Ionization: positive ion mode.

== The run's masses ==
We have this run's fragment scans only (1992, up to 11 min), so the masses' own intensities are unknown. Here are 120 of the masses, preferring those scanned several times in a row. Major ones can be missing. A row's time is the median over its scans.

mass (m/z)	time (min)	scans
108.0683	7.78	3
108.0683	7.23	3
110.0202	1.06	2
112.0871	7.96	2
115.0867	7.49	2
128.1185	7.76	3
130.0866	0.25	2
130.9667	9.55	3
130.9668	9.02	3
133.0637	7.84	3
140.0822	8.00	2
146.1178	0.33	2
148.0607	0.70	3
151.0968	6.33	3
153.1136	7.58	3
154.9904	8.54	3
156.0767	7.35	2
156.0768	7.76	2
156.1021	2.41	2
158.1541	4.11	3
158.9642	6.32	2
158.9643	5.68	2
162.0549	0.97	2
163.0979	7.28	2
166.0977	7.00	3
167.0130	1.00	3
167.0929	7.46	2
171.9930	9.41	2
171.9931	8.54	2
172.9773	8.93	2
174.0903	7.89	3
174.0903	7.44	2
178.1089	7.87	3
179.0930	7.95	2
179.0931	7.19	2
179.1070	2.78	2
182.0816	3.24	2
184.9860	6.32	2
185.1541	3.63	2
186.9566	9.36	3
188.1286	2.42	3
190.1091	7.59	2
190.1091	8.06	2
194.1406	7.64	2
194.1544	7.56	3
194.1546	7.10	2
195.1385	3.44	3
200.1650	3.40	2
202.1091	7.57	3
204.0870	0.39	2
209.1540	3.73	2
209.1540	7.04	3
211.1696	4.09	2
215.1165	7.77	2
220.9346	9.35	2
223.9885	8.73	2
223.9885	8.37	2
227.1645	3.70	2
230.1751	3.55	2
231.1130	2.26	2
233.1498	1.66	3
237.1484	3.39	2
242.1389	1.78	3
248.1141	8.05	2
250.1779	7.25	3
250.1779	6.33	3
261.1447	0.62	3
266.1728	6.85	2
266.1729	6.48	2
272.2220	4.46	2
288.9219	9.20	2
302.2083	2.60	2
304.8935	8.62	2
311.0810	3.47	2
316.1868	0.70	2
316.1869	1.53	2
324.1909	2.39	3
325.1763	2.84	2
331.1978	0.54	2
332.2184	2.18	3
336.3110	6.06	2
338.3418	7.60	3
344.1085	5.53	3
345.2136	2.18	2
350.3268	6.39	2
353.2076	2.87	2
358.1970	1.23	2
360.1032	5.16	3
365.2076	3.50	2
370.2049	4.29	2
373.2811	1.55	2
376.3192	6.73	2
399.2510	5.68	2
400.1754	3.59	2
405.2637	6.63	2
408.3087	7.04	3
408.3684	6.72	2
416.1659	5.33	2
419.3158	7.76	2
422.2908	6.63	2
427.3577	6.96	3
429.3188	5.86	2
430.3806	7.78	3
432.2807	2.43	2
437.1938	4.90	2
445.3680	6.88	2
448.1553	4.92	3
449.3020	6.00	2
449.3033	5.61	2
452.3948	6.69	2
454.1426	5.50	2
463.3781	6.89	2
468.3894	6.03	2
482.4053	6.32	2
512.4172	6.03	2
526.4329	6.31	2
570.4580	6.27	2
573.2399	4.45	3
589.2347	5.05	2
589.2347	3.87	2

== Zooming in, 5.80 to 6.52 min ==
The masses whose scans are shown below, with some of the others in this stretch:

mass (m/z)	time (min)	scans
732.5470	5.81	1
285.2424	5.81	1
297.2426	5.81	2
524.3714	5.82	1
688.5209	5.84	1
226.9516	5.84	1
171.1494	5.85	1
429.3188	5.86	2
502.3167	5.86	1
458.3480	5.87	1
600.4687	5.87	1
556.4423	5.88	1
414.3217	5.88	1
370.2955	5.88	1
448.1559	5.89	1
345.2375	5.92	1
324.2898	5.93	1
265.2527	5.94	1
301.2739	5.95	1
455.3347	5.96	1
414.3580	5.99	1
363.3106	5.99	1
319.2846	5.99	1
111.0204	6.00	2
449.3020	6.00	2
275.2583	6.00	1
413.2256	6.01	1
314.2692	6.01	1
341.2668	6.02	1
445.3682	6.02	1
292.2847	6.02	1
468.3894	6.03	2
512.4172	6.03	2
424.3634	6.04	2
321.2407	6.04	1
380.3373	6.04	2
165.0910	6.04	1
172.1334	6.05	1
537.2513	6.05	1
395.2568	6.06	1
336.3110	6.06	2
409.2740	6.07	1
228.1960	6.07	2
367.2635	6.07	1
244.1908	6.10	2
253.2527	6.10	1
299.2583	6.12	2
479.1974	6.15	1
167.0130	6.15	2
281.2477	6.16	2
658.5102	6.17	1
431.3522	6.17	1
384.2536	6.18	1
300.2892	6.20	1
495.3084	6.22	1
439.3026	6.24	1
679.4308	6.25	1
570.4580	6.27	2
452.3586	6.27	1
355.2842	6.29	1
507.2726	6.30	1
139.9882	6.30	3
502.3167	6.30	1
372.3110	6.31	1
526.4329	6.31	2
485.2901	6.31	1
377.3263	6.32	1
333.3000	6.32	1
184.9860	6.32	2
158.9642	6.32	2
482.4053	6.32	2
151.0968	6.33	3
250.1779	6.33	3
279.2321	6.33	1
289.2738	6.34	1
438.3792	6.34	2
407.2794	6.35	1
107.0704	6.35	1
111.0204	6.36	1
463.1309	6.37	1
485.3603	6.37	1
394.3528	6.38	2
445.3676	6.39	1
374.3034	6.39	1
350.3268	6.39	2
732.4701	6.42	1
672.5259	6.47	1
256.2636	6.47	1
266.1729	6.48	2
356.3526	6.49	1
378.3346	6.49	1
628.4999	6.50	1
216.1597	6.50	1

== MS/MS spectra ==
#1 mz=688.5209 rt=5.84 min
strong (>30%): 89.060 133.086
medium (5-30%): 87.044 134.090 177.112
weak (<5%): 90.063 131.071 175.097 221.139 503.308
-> Ion C34H74NO12+, likely [M+NH4]+ of C34H70O12; structure open. Class: Organooxygen compounds.
Structure candidates for C34H70O12 [M+NH4]+, most likely first:
CCCCCCCCCCCCOCCOCCOCCOCCOCCOCCOCCOCCOCCOCCOCCO, p=0.36
CCCCCCCCCCC(C)OCCOCCOCCOCCOCCOCCOCCOCCOCCOCCOCCO (in silico), p=0.04
none of these, p=0.60

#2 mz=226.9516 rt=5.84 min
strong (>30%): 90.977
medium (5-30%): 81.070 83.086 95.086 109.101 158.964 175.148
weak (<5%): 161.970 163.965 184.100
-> Reads as salt cluster ion.

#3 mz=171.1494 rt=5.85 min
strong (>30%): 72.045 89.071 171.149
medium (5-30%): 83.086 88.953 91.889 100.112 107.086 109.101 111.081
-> Ion C9H19N2O+, likely [M+H]+ of C9H18N2O; structure open.
Structure candidates for C9H18N2O [M+H]+, most likely first:
3-Cyclohexyl-1,1-dimethylurea, CN(C)C(=O)NC1CCCCC1, p=0.16
none of these, p=0.84

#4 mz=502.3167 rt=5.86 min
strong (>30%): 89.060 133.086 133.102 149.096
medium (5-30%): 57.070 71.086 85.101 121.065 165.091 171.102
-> Assigned product ions: 149.096 C10H13O+, 133.102 C10H13+, 121.065 C8H9O+. Ion formula probably C29H44NO6+.

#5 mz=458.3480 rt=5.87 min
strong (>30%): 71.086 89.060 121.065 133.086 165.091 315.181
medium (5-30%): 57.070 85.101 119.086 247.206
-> Ion C25H48NO6+, likely [M+NH4]+ of C25H44O6; structure open.
Structure candidates for C25H44O6 [M+NH4]+, most likely first:
CCCCCCC(C)(C)c1ccc(OCCOCCOCCOCCOCCO)cc1, p=0.27
CCCCCCCCCc1ccc(OCCOCCOCCOCCOCCO)cc1, p=0.25
none of these, p=0.48

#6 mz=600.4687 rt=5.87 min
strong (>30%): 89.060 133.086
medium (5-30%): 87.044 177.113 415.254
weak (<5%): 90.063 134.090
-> Fragments: 133.086 C6H13O3+, 89.060 C4H9O2+. [M+NH4]+ of C30H62O10; probably Polidocanol, CCCCCCCCCCCCOCCOCCOCCOCCOCCOCCOCCOCCOCCO or a near isomer. Class: Organooxygen compounds.

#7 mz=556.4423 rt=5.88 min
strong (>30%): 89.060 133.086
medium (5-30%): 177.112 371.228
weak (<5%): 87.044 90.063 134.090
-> [M+NH4]+ of C28H58O9; probably Octaethylene glycol monododecyl ether, CCCCCCCCCCCCOCCOCCOCCOCCOCCOCCOCCOCCO or a near isomer. Class: Organooxygen compounds.

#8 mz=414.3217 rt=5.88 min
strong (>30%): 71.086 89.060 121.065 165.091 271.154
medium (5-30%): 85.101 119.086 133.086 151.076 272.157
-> [M+NH4]+ of C23H40O5; a weak lead is nonoxynol 4, CCCCCCCCCc1ccc(OCCOCCOCCOCCO)cc1 or something close to it.

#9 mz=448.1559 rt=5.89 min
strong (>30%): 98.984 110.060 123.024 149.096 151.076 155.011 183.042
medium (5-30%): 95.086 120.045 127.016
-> By mass alone: 151.076 C9H11O2+, 149.096 C10H13O+, 110.060 C6H8NO+, 95.086 C7H11+.

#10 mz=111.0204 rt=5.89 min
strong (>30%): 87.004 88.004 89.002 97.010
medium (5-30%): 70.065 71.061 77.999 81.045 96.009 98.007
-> Unknown.

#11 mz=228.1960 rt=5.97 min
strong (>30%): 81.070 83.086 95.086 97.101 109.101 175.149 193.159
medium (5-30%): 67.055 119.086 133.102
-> The ion is C13H26NO2+. Class: Fatty Acyls.

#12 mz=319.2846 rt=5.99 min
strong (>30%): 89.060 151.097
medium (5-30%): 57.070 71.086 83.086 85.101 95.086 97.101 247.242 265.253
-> Fragment formulas: 265.253 C18H33O+, 247.242 C18H31+, 151.097 C6H15O4+, 85.101 C6H13+, 71.086 C5H11+, 57.070 C4H9+. [M+H]+ of C18H38O4; probably Triethylene Glycol Monododecyl Ether, CCCCCCCCCCCCOCCOCCOCCO or a near isomer. Class: Organooxygen compounds.

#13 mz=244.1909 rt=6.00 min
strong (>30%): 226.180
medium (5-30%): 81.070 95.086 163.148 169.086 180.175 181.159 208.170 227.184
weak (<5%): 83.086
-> Fragment formulas: 226.180 C13H24NO2+, 208.170 C13H22NO+, 180.175 C12H22N+, 163.148 C12H19+. Ion C13H26NO3+, likely [M+H]+ of C13H25NO3; structure open. Class: Fatty Acyls.
Structure candidates for C13H25NO3 [M+H]+, most likely first:
13-amino-13-oxotridecanoic acid, NC(=O)CCCCCCCCCCCC(=O)O (in silico), p=0.21
none of these, p=0.79

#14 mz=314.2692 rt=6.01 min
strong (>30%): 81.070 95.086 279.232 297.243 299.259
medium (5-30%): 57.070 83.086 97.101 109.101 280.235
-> The ion is C18H36NO3+.

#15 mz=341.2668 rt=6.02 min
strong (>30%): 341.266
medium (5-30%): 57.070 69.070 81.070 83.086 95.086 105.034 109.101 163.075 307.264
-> Appears at about the same time as scan 12, and together they fit one molecule, C18H38O4, as [M+H]+ there and [M+Na]+ here. That would make the ion C18H38NaO4+.

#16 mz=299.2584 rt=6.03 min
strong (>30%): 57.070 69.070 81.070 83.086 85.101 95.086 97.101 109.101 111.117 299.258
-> Assigned ions: 97.101 C7H13+, 95.086 C7H11+, 83.086 C6H11+, 69.070 C5H9+. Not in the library, but it fragments like FA 18:1 offset by +15.9949 = +O. So [M+H]+ of C18H34O3. Probably an extra oxygen (hydroxylated or oxidized form); the site is not known. The scaffold is a hypothesis.

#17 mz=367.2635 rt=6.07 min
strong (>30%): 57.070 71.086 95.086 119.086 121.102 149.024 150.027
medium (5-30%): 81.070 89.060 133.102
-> Ion formula probably C25H35O2+. This spectrum alone may not be enough to confirm it.

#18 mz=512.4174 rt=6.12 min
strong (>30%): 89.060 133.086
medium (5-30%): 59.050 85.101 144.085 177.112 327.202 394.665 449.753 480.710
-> Ion C26H58NO8+, likely [M+NH4]+ of C26H54O8; structure open. Class: Organooxygen compounds.

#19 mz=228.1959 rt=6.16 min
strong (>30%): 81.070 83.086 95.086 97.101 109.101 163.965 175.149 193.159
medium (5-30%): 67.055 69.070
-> Peaks explained: 175.149 C13H19+, 95.086 C7H11+. The ion is C13H26NO2+. Class: Fatty Acyls.

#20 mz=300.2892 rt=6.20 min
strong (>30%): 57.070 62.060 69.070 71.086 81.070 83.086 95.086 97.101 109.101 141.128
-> Assigned product ions: 62.060 C2H8NO+, 57.070 C4H9+. Lipid: NAE 16:0 (C18H37NO2, [M+H]+).

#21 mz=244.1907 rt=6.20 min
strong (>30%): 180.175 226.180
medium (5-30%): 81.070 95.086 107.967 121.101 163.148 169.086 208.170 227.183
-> Ion C13H26NO3+, likely [M+H]+ of C13H25NO3; structure open. Class: Fatty Acyls.
Structure candidates for C13H25NO3 [M+H]+, most likely first:
13-amino-13-oxotridecanoic acid, NC(=O)CCCCCCCCCCCC(=O)O (in silico), p=0.21
none of these, p=0.79

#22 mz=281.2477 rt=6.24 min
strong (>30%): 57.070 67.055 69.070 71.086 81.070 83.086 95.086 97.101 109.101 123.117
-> This mass peaks at the same time as that of scan 16, and together they fit one molecule, C18H34O3, as [M+H]+ there and [M+H-H2O]+ here. The ion is then C18H33O2+.

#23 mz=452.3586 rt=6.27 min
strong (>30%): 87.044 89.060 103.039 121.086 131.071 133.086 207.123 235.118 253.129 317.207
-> Ion C23H50NO7+, likely [M+NH4]+ of C23H46O7; structure open. Class: Carboxylic acids and derivatives.

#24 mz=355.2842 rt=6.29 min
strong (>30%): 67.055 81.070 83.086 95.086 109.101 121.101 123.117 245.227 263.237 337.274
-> Ion C21H39O4+, likely [M+H]+ of C21H38O4; structure open.

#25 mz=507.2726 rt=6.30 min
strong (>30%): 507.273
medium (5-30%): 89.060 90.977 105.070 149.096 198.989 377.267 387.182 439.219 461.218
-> The ion is C29H40NaO6+. Another ion of the same compound would help confirm this.

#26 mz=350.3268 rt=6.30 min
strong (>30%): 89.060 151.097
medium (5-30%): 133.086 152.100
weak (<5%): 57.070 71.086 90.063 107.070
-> [M+NH4]+ of C19H40O4; a weak lead is 2-[2-(2-tridecoxyethoxy)ethoxy]ethanol, CCCCCCCCCCCCCOCCOCCOCCO or something close to it. Class: Organooxygen compounds.

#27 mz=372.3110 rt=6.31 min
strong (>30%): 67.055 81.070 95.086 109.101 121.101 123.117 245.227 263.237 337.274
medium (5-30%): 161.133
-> Elutes with scan 24, and together they fit one molecule, C21H38O4, as [M+H]+ there and [M+NH4]+ here. Peaks explained: 263.237 C18H31O+, 81.070 C6H9+. Level 3: C21H38O4 | [M+NH4]+ | MG 18:2 or isomer. Compound class: monoacylglycerol.

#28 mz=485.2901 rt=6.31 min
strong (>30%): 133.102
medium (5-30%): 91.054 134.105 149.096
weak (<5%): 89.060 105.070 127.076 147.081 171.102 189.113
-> Level 3: C29H40O6 | [M+H]+ | CCCc1ccc(C2OC(C(O)CO)C3OC(c4ccc(CCC)cc4)OC(CCC)C3O2)cc1 or isomer. Belongs to Benzenoids > Benzene and substituted derivatives.

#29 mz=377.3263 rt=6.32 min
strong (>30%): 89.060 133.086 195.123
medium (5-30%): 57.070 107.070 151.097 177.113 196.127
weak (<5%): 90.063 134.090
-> [M+H]+ of C21H44O5; a weak lead is 2-[2-[2-(2-tridecoxyethoxy)ethoxy]ethoxy]ethanol, CCCCCCCCCCCCCOCCOCCOCCOCCO or something close to it. Class: Organooxygen compounds.

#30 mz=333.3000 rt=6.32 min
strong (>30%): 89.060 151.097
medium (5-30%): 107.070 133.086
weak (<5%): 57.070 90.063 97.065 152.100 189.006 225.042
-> Comes out with scan 26, and the two masses fit one molecule, C19H40O4, as [M+NH4]+ there and [M+H]+ here. [M+H]+ of C19H40O4; a weak lead is 2-[2-(2-tridecoxyethoxy)ethoxy]ethanol, CCCCCCCCCCCCCOCCOCCOCCO or something close to it. Class: Organooxygen compounds.

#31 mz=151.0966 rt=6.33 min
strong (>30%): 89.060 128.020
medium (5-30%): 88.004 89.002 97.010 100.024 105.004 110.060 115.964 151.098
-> The ion is C6H15O4+. Class: Organooxygen compounds. Possibly formed in the source.

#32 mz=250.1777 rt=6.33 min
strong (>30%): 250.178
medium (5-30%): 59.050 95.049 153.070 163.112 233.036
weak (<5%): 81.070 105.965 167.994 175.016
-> The ion is C13H25NNaO2+. Another ion of the same compound would help confirm this.

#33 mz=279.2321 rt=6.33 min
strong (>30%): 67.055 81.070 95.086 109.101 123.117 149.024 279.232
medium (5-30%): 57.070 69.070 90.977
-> Fragment formulas: 95.086 C7H11+, 81.070 C6H9+, 67.055 C5H7+. The ion is C18H31O2+. Class: Fatty Acyls.

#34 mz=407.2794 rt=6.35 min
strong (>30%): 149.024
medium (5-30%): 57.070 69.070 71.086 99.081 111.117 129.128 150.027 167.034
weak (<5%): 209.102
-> Ion C24H39O5+, likely [M+H]+ of C24H38O5; structure open.

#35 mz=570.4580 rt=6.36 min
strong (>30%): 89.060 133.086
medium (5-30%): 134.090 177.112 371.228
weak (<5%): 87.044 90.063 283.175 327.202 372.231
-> Ion C29H64NO9+, likely [M+NH4]+ of C29H60O9; structure open. Class: Organooxygen compounds.
Structure candidates for C29H60O9 [M+NH4]+, most likely first:
CCCCCCCCCCCC(C)OCCOCCOCCOCCOCCOCCOCCOCCO, p=0.26
CCCCCCCCCCCCCOCCOCCOCCOCCOCCOCCOCCOCCO, p=0.14
CCCCCCCCCCC(CC)OCCOCCOCCOCCOCCOCCOCCOCCO (in silico), p=0.04
CCCCCCC(CCCCCC)OCCOCCOCCOCCOCCOCCOCCOCCO (in silico), p=0.03
none of these, p=0.53

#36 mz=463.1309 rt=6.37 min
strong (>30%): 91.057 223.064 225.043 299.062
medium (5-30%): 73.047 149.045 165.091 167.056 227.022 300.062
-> By mass alone: 165.091 C10H13O2+.

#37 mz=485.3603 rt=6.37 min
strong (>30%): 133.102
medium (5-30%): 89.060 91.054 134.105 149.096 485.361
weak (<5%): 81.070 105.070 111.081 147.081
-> Ion formula probably C29H50NaO4+. Another ion of the same compound would help confirm this.

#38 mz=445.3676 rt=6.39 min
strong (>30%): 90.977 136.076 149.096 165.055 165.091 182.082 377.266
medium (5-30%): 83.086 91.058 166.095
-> Peaks explained: 165.091 C10H13O2+, 165.055 C9H9O3+, 149.096 C10H13O+, 83.086 C6H11+. Ion C29H49O3+, likely [M+H]+ of C29H48O3; structure open. Some main peaks are unassigned, so the spectrum may be mixed.

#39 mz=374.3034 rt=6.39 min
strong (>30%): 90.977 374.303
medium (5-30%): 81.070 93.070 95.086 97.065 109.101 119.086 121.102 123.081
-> The ion is C22H41NNaO2+. Another ion of the same compound would help confirm this.

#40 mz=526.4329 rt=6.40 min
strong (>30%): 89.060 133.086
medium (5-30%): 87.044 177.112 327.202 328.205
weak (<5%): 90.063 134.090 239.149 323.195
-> Ion C27H60NO8+, likely [M+NH4]+ of C27H56O8; structure open. Class: Organooxygen compounds.
Structure candidates for C27H56O8 [M+NH4]+, most likely first:
CCCCCCCCCCCCCOCCOCCOCCOCCOCCOCCOCCO, p=0.19
CCCCCCCCCCCC(C)OCCOCCOCCOCCOCCOCCOCCO (in silico), p=0.10
none of these, p=0.71

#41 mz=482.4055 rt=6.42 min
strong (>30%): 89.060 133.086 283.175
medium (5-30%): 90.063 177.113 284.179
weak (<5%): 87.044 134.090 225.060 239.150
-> Ion C25H56NO7+, likely [M+NH4]+ of C25H52O7; structure open. Class: Organooxygen compounds.
Structure candidates for C25H52O7 [M+NH4]+, most likely first:
CCCCCCCCCCCCCOCCOCCOCCOCCOCCOCCO, p=0.28
CCCCCCCCCCCC(C)OCCOCCOCCOCCOCCOCCO (in silico), p=0.06
none of these, p=0.66

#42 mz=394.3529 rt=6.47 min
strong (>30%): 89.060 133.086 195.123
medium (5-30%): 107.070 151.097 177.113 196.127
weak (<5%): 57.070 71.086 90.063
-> Comes out with scan 29, and together they fit one molecule, C21H44O5, as [M+H]+ there and [M+NH4]+ here. So this ion is probably C21H48NO5+.
Structure candidates for C21H44O5 [M+NH4]+, most likely first:
2-[2-[2-(2-tridecoxyethoxy)ethoxy]ethoxy]ethanol, CCCCCCCCCCCCCOCCOCCOCCOCCO, p=0.13
2-[2-[2-(2-tridecan-7-yloxyethoxy)ethoxy]ethoxy]ethanol, CCCCCCC(CCCCCC)OCCOCCOCCOCCO, p=0.06
CCCCCCCCCCCC(C)OCCOCCOCCOCCO (in silico), p=0.04
none of these, p=0.77

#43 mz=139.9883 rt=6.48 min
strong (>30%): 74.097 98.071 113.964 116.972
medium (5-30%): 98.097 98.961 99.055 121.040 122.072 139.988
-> Reads as inorganic or metal-containing ion. A better scan would help confirm this.

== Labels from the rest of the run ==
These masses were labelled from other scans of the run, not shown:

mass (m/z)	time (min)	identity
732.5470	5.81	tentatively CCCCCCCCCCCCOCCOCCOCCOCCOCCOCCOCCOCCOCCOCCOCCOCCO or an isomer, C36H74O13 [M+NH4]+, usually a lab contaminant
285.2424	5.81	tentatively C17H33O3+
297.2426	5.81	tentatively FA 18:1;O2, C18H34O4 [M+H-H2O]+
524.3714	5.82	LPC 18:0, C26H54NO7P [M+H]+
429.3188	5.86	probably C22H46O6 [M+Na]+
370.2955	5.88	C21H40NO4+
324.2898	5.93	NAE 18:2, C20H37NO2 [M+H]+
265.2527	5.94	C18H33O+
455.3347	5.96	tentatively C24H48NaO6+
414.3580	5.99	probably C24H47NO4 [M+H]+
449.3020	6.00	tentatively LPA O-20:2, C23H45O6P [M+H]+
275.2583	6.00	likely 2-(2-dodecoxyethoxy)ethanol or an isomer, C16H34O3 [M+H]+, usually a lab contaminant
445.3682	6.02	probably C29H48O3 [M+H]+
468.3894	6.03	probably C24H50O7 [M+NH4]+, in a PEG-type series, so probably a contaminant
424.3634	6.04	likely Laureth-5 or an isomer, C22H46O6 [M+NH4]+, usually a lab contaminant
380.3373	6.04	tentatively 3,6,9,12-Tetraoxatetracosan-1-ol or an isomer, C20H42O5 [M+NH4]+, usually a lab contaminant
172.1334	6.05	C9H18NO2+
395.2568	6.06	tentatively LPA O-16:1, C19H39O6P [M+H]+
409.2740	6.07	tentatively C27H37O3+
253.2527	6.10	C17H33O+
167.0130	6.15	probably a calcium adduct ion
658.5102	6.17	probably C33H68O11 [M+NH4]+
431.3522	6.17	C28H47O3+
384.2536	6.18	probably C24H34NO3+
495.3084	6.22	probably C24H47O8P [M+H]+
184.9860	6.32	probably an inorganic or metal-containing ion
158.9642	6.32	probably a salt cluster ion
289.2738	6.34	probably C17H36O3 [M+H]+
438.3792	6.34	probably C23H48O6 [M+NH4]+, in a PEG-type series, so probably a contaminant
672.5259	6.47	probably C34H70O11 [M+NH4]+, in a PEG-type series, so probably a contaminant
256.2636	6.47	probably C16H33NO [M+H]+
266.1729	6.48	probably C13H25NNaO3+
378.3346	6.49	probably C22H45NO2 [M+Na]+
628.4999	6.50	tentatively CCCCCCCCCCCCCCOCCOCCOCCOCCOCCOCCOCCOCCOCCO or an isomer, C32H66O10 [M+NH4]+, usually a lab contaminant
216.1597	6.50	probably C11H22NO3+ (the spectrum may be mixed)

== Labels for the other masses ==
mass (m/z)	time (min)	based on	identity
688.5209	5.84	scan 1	probably C34H70O12 [M+NH4]+, in a PEG-type series, so probably a contaminant
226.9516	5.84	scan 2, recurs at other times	probably a salt cluster ion (perhaps background, or a peak's tail)
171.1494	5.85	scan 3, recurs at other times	probably C9H18N2O [M+H]+ (perhaps background, or a peak's tail)
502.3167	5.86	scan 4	tentatively C29H44NO6+
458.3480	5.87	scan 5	probably C25H44O6 [M+NH4]+
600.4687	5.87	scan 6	likely Polidocanol or an isomer, C30H62O10 [M+NH4]+, usually a lab contaminant
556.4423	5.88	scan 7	likely Octaethylene glycol monododecyl ether or an isomer, C28H58O9 [M+NH4]+, usually a lab contaminant
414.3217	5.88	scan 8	tentatively nonoxynol 4 or an isomer, C23H40O5 [M+NH4]+, usually a lab contaminant
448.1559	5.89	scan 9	unlabelled
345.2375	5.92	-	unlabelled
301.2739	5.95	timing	probably [M+H-H2O]+ of the molecule that gives 319.2846 (likely Triethylene Glycol Monododecyl Ether or an isomer), usually a lab contaminant
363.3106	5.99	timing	probably [M+H]+ of the molecule that gives 380.3373 (tentatively 3,6,9,12-Tetraoxatetracosan-1-ol or an isomer), usually a lab contaminant
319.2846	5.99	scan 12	likely Triethylene Glycol Monododecyl Ether or an isomer, C18H38O4 [M+H]+, usually a lab contaminant
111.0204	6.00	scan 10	unlabelled
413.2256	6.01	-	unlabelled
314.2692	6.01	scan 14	C18H36NO3+
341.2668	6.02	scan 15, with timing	probably [M+Na]+ of the molecule that gives 319.2846 (likely Triethylene Glycol Monododecyl Ether or an isomer), usually a lab contaminant
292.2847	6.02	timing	probably [M+NH4]+ of the molecule that gives 275.2583 (likely 2-(2-dodecoxyethoxy)ethanol or an isomer), usually a lab contaminant
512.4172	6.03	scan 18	probably C26H54O8 [M+NH4]+, in a PEG-type series, so probably a contaminant
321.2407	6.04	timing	probably [M+Na]+ of the molecule that gives 299.2583 (C18H34O3)
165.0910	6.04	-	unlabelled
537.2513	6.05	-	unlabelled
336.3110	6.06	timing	probably [M+NH4]+ of the molecule that gives 319.2846 (likely Triethylene Glycol Monododecyl Ether or an isomer), usually a lab contaminant
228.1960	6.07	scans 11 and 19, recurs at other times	C13H26NO2+ (perhaps background, or a peak's tail)
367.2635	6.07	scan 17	tentatively C25H35O2+
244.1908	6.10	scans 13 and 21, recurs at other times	probably C13H25NO3 [M+H]+ (perhaps background, or a peak's tail)
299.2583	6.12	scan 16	probably C18H34O3 [M+H]+
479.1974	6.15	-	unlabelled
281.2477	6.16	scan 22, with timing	probably [M+H-H2O]+ of the molecule that gives 299.2583 (C18H34O3)
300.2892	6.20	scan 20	NAE 16:0, C18H37NO2 [M+H]+
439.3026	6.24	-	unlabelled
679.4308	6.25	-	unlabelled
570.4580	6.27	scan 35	probably C29H60O9 [M+NH4]+, in a PEG-type series, so probably a contaminant
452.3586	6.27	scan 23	probably C23H46O7 [M+NH4]+
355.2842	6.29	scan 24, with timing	probably [M+H]+ of the molecule that gives 372.3110 (tentatively MG 18:2 or an isomer)
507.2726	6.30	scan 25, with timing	probably [M+Na]+ of the molecule that gives 485.2901 (C29H40O6)
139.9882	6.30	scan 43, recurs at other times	probably an inorganic or metal-containing ion (perhaps background, or a peak's tail)
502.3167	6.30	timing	probably [M+NH4]+ of the molecule that gives 485.2901 (C29H40O6)
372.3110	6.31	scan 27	tentatively MG 18:2 or an isomer, C21H38O4 [M+NH4]+
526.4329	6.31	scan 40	probably C27H56O8 [M+NH4]+, in a PEG-type series, so probably a contaminant
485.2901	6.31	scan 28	tentatively CCCc1ccc(C2OC(C(O)CO)C3OC(c4ccc(CCC)cc4)OC(CCC)C3O2)cc1 or an isomer, C29H40O6 [M+H]+
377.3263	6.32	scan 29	tentatively 2-[2-[2-(2-tridecoxyethoxy)ethoxy]ethoxy]ethanol or an isomer, C21H44O5 [M+H]+, usually a lab contaminant
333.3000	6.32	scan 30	tentatively 2-[2-(2-tridecoxyethoxy)ethoxy]ethanol or an isomer, C19H40O4 [M+H]+, usually a lab contaminant
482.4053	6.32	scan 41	probably C25H52O7 [M+NH4]+, in a PEG-type series, so probably a contaminant
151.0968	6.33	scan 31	C6H15O4+
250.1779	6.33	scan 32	probably C13H25NNaO2+
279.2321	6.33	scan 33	C18H31O2+
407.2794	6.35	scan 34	probably C24H38O5 [M+H]+
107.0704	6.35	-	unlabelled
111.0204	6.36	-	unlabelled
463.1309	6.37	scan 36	unlabelled
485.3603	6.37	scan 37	tentatively C29H50NaO4+
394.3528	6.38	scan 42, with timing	probably [M+NH4]+ of the molecule that gives 377.3263 (C21H44O5), usually a lab contaminant
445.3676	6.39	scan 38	probably C29H48O3 [M+H]+ (the spectrum may be mixed)
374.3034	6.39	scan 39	probably C22H41NNaO2+
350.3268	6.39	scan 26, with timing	probably [M+NH4]+ of the molecule that gives 333.3000 (tentatively 2-[2-(2-tridecoxyethoxy)ethoxy]ethanol or an isomer), usually a lab contaminant
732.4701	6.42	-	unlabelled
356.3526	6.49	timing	probably [M+H]+ of the molecule that gives 378.3346 (C22H45NO2)

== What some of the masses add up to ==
- At 5.99 min, 4 masses probably come from one molecule, likely Triethylene Glycol Monododecyl Ether or an isomer (C18H38O4), usually a lab contaminant: 319.2846 [M+H]+, 341.2668 [M+Na]+, 336.3110 [M+NH4]+ and 301.2739 [M+H-H2O]+.
- At 6.00 min, 2 masses probably come from one molecule, likely 2-(2-dodecoxyethoxy)ethanol or an isomer (C16H34O3), usually a lab contaminant: 275.2583 [M+H]+ and 292.2847 [M+NH4]+.
- At 6.04 min, 2 masses probably come from one molecule, tentatively 3,6,9,12-Tetraoxatetracosan-1-ol or an isomer (C20H42O5), usually a lab contaminant: 380.3373 [M+NH4]+ and 363.3106 [M+H]+.
- At 6.12 min, 3 masses probably come from one molecule, C18H34O3: 299.2583 [M+H]+, 321.2407 [M+Na]+ and 281.2477 [M+H-H2O]+.
- At 6.31 min, 2 masses probably come from one molecule, tentatively MG 18:2 or an isomer (C21H38O4): 372.3110 [M+NH4]+ and 355.2842 [M+H]+.
- At 6.31 min, 3 masses probably come from one molecule, tentatively CCCc1ccc(C2OC(C(O)CO)C3OC(c4ccc(CCC)cc4)OC(CCC)C3O2)cc1 or an isomer (C29H40O6): 485.2901 [M+H]+, 507.2726 [M+Na]+ and 502.3167 [M+NH4]+.
- At 6.32 min, 2 masses probably come from one molecule, tentatively 2-[2-[2-(2-tridecoxyethoxy)ethoxy]ethoxy]ethanol or an isomer (C21H44O5), usually a lab contaminant: 377.3263 [M+H]+ and 394.3528 [M+NH4]+.
- At 6.32 min, 2 masses probably come from one molecule, tentatively 2-[2-(2-tridecoxyethoxy)ethoxy]ethanol or an isomer (C19H40O4), usually a lab contaminant: 333.3000 [M+H]+ and 350.3268 [M+NH4]+.
- At 6.49 min, 2 masses probably come from one molecule, C22H45NO2: 378.3346 [M+Na]+ and 356.3526 [M+H]+.